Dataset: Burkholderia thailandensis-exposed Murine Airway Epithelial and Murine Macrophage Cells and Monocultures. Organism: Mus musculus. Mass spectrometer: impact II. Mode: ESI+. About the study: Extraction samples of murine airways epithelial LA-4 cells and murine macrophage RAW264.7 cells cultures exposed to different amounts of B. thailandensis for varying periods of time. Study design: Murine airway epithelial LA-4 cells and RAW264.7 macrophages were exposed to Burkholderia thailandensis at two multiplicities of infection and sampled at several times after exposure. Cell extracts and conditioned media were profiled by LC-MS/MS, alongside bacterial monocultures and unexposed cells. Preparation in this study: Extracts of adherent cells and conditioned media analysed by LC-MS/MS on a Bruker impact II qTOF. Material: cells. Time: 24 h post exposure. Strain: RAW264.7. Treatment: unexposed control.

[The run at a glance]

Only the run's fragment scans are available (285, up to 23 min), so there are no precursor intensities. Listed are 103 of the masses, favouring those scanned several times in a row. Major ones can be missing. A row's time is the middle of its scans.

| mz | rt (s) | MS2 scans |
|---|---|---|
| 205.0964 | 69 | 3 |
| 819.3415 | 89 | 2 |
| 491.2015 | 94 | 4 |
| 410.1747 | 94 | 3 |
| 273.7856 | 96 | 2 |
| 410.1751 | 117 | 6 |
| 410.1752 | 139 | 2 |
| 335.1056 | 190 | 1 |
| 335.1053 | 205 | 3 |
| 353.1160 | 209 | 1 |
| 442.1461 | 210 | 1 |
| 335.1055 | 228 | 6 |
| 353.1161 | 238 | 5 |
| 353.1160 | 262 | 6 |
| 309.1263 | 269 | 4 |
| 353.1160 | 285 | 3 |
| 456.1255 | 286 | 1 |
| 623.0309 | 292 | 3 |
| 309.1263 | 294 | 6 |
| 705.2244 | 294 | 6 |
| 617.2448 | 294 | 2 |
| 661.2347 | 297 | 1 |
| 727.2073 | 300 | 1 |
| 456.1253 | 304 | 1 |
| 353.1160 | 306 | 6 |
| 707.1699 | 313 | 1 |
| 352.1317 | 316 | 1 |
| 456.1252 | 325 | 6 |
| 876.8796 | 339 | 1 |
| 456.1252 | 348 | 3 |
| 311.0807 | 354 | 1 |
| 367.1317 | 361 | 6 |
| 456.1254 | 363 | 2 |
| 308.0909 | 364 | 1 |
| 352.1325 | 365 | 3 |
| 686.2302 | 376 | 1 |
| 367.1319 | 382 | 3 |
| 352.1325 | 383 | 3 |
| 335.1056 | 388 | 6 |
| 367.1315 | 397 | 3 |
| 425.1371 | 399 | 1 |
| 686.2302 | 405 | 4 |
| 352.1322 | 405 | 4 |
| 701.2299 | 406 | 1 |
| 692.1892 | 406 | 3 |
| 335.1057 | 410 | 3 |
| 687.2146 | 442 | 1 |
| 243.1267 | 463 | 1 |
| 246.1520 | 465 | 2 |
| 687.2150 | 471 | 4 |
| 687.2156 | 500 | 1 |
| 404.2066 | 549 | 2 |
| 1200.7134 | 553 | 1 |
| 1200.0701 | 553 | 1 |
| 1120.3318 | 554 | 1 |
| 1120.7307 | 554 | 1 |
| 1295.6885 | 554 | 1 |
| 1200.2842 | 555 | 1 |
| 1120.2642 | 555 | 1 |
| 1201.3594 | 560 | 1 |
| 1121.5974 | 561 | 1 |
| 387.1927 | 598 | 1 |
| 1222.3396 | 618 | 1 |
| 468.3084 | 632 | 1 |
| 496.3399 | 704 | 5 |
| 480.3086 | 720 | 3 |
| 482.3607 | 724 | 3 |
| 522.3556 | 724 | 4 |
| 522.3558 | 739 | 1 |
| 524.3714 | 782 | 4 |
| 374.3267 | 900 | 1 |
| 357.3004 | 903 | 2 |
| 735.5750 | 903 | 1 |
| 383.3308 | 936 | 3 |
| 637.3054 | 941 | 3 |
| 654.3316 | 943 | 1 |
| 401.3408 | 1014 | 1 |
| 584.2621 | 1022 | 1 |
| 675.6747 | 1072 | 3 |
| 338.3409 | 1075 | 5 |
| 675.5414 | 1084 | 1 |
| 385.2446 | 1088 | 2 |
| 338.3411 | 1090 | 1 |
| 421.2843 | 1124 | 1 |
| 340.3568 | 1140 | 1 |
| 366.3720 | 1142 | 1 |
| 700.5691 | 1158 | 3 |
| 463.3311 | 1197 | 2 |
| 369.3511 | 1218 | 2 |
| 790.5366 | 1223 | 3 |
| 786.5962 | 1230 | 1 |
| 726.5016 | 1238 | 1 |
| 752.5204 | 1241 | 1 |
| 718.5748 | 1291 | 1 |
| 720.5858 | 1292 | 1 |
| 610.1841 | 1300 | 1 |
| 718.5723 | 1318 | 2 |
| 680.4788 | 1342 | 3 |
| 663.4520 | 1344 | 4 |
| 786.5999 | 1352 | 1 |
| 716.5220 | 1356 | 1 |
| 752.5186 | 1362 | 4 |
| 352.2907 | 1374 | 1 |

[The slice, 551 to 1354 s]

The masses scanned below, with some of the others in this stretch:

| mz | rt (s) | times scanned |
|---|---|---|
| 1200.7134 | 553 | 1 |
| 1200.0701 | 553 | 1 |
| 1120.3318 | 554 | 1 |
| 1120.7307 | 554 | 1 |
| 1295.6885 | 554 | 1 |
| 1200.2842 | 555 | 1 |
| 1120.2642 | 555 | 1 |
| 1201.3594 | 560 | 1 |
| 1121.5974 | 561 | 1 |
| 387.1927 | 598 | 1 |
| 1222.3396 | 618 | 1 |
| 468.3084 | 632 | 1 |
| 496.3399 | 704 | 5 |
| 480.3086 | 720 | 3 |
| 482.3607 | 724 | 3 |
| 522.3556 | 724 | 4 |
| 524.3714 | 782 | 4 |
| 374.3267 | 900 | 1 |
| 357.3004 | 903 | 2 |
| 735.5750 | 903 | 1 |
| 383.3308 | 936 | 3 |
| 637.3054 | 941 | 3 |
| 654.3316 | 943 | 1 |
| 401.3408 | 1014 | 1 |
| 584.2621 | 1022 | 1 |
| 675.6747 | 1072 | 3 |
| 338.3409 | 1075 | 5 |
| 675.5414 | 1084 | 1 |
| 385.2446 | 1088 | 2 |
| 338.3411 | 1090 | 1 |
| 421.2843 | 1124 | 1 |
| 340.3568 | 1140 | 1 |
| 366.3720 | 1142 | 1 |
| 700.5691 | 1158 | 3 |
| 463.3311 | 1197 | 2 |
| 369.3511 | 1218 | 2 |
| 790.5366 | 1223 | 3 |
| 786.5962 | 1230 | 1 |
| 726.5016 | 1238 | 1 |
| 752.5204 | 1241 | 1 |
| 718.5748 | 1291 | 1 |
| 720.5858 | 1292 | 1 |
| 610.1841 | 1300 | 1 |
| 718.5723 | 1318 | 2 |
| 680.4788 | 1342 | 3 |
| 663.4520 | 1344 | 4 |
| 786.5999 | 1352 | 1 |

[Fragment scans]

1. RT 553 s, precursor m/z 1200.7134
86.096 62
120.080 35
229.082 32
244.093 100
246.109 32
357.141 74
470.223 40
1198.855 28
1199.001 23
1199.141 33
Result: Low-mass fragments fit 120.080 C8H10N+, 86.096 C5H12N+. Commonly read as 120.080 (phenylalanine immonium), 86.096 (leucine or isoleucine immonium), though other structures fit. Formula: undetermined. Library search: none.

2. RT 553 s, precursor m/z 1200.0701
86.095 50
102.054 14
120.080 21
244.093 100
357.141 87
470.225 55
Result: Low-mass fragments fit 120.080 C8H10N+, 102.054 C4H8NO2+, 86.095 C5H12N+. Commonly read as 120.080 (phenylalanine immonium), 86.095 (leucine or isoleucine immonium), though other structures fit. Formula: undetermined. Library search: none.

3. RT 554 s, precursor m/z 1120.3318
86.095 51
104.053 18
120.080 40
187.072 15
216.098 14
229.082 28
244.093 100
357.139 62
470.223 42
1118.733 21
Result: Low-mass fragments fit 120.080 C8H10N+, 86.095 C5H12N+. Commonly read as 120.080 (phenylalanine immonium), 86.095 (leucine or isoleucine immonium), though other structures fit. Formula: undetermined. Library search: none.

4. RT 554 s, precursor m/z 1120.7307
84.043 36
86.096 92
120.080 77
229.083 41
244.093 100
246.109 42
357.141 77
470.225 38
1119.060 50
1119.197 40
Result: Low-mass fragments fit 120.080 C8H10N+, 86.096 C5H12N+. Commonly read as 120.080 (phenylalanine immonium), 86.096 (leucine or isoleucine immonium), though other structures fit. Formula: undetermined. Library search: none.

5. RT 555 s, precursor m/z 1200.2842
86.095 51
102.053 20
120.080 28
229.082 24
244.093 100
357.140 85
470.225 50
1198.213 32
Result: Low-mass fragments fit 120.080 C8H10N+, 102.053 C4H8NO2+, 86.095 C5H12N+. Commonly read as 120.080 (phenylalanine immonium), 86.095 (leucine or isoleucine immonium), though other structures fit. Formula: undetermined. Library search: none.

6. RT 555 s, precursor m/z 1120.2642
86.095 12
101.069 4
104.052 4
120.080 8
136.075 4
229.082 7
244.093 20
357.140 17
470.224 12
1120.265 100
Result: Low-mass fragments fit 120.080 C8H10N+, 101.069 C4H9N2O+, 86.095 C5H12N+. Commonly read as 120.080 (phenylalanine immonium), 86.095 (leucine or isoleucine immonium), though other structures fit. Formula: undetermined. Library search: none.

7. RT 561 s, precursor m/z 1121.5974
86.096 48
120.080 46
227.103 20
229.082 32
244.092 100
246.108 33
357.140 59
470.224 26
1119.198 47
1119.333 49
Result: Low-mass fragments fit 120.080 C8H10N+, 86.096 C5H12N+. Commonly read as 120.080 (phenylalanine immonium), 86.096 (leucine or isoleucine immonium), though other structures fit. Formula: undetermined. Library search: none.

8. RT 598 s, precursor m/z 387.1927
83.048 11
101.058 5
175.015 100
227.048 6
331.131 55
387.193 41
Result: Tentative composition C21H27N2O5+. This scan alone may not settle the call.

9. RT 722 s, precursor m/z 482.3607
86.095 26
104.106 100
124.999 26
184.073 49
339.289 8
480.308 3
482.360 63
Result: Fragments: 104.106 C5H14NO+, 86.095 C5H12N+. Probably LPC O-16:0, C24H52NO6P, as [M+H]+.

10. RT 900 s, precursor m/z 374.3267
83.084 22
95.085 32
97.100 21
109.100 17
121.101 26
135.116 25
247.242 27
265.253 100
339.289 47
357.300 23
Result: Losses from the precursor: NH3 to 357.300, H2O + NH3 to 339.289. Peaks explained: 339.289 C21H39O3+, 265.253 C18H33O+, 247.242 C18H31+, 135.116 C10H15+, 121.101 C9H13+, 95.085 C7H11+. Tentatively the lipid MG 18:1 (C21H40O4, [M+NH4]+).

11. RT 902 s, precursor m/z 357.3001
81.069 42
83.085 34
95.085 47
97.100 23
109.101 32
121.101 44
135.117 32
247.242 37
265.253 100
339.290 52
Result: Elutes with scan 10, and together they fit one molecule, C21H40O4, as [M+NH4]+ there and [M+H]+ here. Losses: H2O (water) to 339.290. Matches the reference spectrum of MG 18:1: C21H40O4, ion [M+H]+. Compound class: monoacylglycerol.

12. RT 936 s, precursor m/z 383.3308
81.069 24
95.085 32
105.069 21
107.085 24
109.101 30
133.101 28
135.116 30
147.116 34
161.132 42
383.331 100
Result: Peaks explained: 161.132 C12H17+, 147.116 C11H15+, 109.101 C8H13+, 95.085 C7H11+. Composition C27H43O+; not identified further. Class: Steroids and steroid derivatives.
Structure candidates for C27H46O3 [M+H-2H2O]+, most likely first:
Dihydroxycholesterol, CC(CCCC(C)C1CCC2C3CC=C4CC(O)CCC4(C)C3CCC12C)C(O)O, p=0.06
CC(CCCC(C)C1CCC2C3CC=C4CC(O)CCC4(C)C3CCC12C)COO, p=0.04
not listed, p=0.90

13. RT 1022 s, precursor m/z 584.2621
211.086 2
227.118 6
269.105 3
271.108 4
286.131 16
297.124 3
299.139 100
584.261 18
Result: Ranked ion formulas (unconfirmed): C28H43NO10P+, score 0.08. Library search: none.

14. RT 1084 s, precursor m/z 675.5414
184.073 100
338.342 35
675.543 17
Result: Lipid SM 32:1;O2 (C37H75N2O6P, [M+H]+); chains and positions are not fixed.

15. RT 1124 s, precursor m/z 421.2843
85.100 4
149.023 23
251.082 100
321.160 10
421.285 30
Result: C27H37N2O2+; most likely C27H36N2O2 as [M+H]+. No structure assigned. This scan alone may not settle the call.
Structure candidates for C27H36N2O2 [M+H]+, most likely first:
1-(2-ethylhexylamino)-4-(pentylamino)anthracene-9,10-dione, CCCCCNc1ccc(NCC(CC)CCCC)c2c1C(=O)c1ccccc1C2=O, p=0.09
CCCCCCCCNc1ccc(NCCCCC)c2c1C(=O)c1ccccc1C2=O (in silico), p=0.07
not listed, p=0.84

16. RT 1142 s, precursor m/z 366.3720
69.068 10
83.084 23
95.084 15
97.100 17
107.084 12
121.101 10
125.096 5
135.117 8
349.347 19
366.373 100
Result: Fragment formulas: 349.347 C24H45O+, 97.100 C7H13+, 95.084 C7H11+, 83.084 C6H11+. Composition C24H48NO+; not identified further.

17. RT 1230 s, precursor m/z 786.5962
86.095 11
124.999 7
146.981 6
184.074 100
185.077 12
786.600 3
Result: Fragments: 124.999 C2H6O4P+, 86.095 C5H12N+. Composition C44H85NO8P+; not identified further. Class: Glycerophospholipids.

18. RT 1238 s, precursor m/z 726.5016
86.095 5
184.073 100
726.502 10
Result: C40H73NO8P+; most likely C40H72NO8P as [M+H]+. No structure assigned. Class: Glycerophospholipids.

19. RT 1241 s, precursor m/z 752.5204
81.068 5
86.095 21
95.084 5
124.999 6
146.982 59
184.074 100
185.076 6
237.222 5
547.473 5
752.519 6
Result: Fragments: 146.982 C2H5NaO4P+, 95.084 C7H11+, 86.095 C5H12N+. Tentative composition C40H76NNaO8P+. Class: Glycerophospholipids.

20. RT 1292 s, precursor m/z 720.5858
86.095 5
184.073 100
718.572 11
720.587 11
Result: Assigned ions: 184.073 C5H15NO4P+, 86.095 C5H12N+. C40H83NO7P+; most likely C40H82NO7P as [M+H]+. No structure assigned.

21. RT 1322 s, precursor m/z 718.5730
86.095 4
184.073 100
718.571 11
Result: C40H81NO7P+; most likely C40H80NO7P as [M+H]+. No structure assigned. Class: Glycerophospholipids. This scan alone may not settle the call.

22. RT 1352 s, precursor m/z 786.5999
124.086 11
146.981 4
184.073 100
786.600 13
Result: Composition C44H85NO8P+; not identified further. Class: Glycerophospholipids.

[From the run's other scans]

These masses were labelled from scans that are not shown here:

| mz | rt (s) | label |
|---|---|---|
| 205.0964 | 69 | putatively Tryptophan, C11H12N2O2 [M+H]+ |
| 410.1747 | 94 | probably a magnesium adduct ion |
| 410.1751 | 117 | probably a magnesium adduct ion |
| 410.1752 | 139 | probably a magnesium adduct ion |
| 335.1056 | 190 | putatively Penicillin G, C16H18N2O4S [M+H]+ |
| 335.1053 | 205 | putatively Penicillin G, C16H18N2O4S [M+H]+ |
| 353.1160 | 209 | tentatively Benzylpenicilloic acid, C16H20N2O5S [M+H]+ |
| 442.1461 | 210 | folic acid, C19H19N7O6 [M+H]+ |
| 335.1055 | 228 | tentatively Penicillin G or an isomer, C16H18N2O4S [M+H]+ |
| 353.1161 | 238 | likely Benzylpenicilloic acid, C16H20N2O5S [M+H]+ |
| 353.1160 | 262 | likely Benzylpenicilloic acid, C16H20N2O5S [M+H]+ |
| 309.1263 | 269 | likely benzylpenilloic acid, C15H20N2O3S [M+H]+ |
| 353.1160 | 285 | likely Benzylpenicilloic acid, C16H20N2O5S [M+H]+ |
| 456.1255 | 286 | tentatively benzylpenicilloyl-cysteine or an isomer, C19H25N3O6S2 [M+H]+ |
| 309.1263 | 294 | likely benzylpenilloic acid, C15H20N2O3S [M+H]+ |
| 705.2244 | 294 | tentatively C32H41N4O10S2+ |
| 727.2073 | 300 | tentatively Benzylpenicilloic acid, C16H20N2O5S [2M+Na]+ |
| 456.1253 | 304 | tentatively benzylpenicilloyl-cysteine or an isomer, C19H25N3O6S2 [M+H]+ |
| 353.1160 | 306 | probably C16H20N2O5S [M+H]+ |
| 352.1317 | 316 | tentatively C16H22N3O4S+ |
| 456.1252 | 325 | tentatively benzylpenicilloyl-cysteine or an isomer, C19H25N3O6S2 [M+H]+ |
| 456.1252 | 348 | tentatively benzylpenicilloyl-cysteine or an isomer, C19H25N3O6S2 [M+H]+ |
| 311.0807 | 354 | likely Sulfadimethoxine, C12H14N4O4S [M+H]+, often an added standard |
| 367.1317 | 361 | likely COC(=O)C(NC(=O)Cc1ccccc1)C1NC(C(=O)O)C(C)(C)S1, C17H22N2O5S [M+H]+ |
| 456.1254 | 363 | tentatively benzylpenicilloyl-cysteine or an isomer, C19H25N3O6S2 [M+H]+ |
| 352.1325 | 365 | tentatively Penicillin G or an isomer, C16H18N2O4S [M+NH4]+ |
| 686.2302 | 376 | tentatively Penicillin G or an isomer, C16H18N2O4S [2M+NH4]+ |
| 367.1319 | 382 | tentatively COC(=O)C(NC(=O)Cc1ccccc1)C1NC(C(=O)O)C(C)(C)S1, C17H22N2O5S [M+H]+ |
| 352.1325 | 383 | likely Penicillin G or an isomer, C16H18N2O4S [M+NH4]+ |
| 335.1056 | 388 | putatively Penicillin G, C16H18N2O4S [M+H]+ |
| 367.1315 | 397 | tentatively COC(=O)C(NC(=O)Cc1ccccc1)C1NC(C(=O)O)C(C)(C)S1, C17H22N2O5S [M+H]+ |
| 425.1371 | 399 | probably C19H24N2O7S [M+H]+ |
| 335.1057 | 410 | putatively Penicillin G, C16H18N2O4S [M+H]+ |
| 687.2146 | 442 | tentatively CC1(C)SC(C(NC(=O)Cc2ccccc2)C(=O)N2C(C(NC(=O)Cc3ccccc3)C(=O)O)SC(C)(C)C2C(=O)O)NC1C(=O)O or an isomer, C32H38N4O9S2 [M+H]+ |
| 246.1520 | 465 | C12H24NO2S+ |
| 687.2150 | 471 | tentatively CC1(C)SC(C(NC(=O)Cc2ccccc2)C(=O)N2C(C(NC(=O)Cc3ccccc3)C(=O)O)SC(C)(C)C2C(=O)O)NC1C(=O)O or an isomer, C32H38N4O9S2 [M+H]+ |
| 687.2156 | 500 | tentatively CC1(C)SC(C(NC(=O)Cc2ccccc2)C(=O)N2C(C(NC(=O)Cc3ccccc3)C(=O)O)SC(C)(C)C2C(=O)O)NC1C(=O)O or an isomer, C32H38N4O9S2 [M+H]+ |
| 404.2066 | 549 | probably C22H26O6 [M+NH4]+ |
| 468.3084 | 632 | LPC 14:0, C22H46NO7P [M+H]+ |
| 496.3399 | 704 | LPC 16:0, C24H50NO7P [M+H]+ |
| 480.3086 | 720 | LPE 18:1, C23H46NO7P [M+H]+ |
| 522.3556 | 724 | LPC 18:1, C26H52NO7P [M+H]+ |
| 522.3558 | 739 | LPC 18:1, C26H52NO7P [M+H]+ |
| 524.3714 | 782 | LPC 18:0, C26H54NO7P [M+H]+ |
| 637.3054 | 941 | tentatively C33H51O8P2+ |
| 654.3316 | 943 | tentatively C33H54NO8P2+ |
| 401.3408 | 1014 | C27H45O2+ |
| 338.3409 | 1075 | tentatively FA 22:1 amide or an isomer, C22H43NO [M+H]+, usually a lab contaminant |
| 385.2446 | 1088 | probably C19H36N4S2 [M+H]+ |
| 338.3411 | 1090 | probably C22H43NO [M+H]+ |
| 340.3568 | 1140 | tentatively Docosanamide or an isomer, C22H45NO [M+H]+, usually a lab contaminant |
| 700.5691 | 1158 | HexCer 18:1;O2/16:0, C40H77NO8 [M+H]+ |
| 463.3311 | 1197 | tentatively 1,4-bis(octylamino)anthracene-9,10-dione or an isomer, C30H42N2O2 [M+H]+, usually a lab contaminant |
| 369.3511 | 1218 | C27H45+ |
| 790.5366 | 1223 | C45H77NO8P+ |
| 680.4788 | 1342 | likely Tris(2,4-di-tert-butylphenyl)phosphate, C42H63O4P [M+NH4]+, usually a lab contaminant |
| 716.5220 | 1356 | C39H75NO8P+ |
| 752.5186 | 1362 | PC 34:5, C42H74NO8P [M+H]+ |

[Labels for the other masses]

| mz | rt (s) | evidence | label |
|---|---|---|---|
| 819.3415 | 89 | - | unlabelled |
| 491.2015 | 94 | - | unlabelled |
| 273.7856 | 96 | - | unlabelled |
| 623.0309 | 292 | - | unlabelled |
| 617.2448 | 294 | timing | probably [2M+H]+ of the molecule that gives 309.1263 (likely benzylpenilloic acid) |
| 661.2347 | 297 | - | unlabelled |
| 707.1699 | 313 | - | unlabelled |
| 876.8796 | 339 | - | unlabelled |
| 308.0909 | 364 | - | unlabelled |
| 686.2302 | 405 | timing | probably [2M+NH4]+ of the molecule that gives 335.1057 (putatively Penicillin G) |
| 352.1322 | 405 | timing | probably [M+NH4]+ of the molecule that gives 335.1057 (putatively Penicillin G) |
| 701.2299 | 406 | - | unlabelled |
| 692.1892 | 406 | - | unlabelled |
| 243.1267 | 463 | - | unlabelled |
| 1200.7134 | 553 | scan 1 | unlabelled |
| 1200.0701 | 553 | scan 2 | unlabelled |
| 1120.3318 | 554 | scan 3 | unlabelled |
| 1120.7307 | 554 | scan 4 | unlabelled |
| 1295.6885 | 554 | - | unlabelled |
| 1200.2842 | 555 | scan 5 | unlabelled |
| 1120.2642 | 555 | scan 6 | unlabelled |
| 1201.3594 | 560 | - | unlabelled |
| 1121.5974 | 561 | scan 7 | unlabelled |
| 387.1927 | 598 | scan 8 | tentatively C21H27N2O5+ |
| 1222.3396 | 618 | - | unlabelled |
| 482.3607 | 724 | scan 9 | likely LPC O-16:0, C24H52NO6P [M+H]+ |
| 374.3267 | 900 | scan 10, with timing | probably [M+NH4]+ of the molecule that gives 357.3004 (putatively MG 18:1) |
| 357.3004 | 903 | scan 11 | putatively MG 18:1, C21H40O4 [M+H]+ |
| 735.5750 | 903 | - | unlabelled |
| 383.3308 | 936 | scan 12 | C27H43O+ |
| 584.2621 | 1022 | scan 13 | unlabelled |
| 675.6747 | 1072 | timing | probably [2M+H]+ of the molecule that gives 338.3409 (tentatively FA 22:1 amide or an isomer), usually a lab contaminant |
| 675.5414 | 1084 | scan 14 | SM 32:1;O2, C37H75N2O6P [M+H]+ |
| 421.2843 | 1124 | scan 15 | probably C27H36N2O2 [M+H]+ |
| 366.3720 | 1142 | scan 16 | C24H48NO+ |
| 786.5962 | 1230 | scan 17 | C44H85NO8P+ |
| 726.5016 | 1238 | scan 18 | probably C40H72NO8P [M+H]+ |
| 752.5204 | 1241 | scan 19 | tentatively C40H76NNaO8P+ |
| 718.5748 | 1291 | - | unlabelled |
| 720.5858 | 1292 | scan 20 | probably C40H82NO7P [M+H]+ |
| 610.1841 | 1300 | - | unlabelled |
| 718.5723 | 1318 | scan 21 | probably C40H80NO7P [M+H]+ |
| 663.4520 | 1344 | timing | probably [M+H]+ of the molecule that gives 680.4788 (likely Tris(2,4-di-tert-butylphenyl)phosphate), usually a lab contaminant |
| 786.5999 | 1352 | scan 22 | C44H85NO8P+ |
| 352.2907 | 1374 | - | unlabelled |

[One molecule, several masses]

- At 294 s, 2 masses probably come from one molecule, likely benzylpenilloic acid (C15H20N2O3S): 309.1263 [M+H]+ and 617.2448 [2M+H]+.
- At 410 s, 3 masses probably come from one molecule, putatively Penicillin G (C16H18N2O4S): 335.1057 [M+H]+, 352.1322 [M+NH4]+ and 686.2302 [2M+NH4]+.
- At 903 s, 2 masses probably come from one molecule, putatively MG 18:1 (C21H40O4): 357.3004 [M+H]+ and 374.3267 [M+NH4]+.
- At 1075 s, 2 masses probably come from one molecule, tentatively FA 22:1 amide or an isomer (C22H43NO), usually a lab contaminant: 338.3409 [M+H]+ and 675.6747 [2M+H]+.
- At 1342 s, 2 masses probably come from one molecule, likely Tris(2,4-di-tert-butylphenyl)phosphate (C42H63O4P), usually a lab contaminant: 680.4788 [M+NH4]+ and 663.4520 [M+H]+.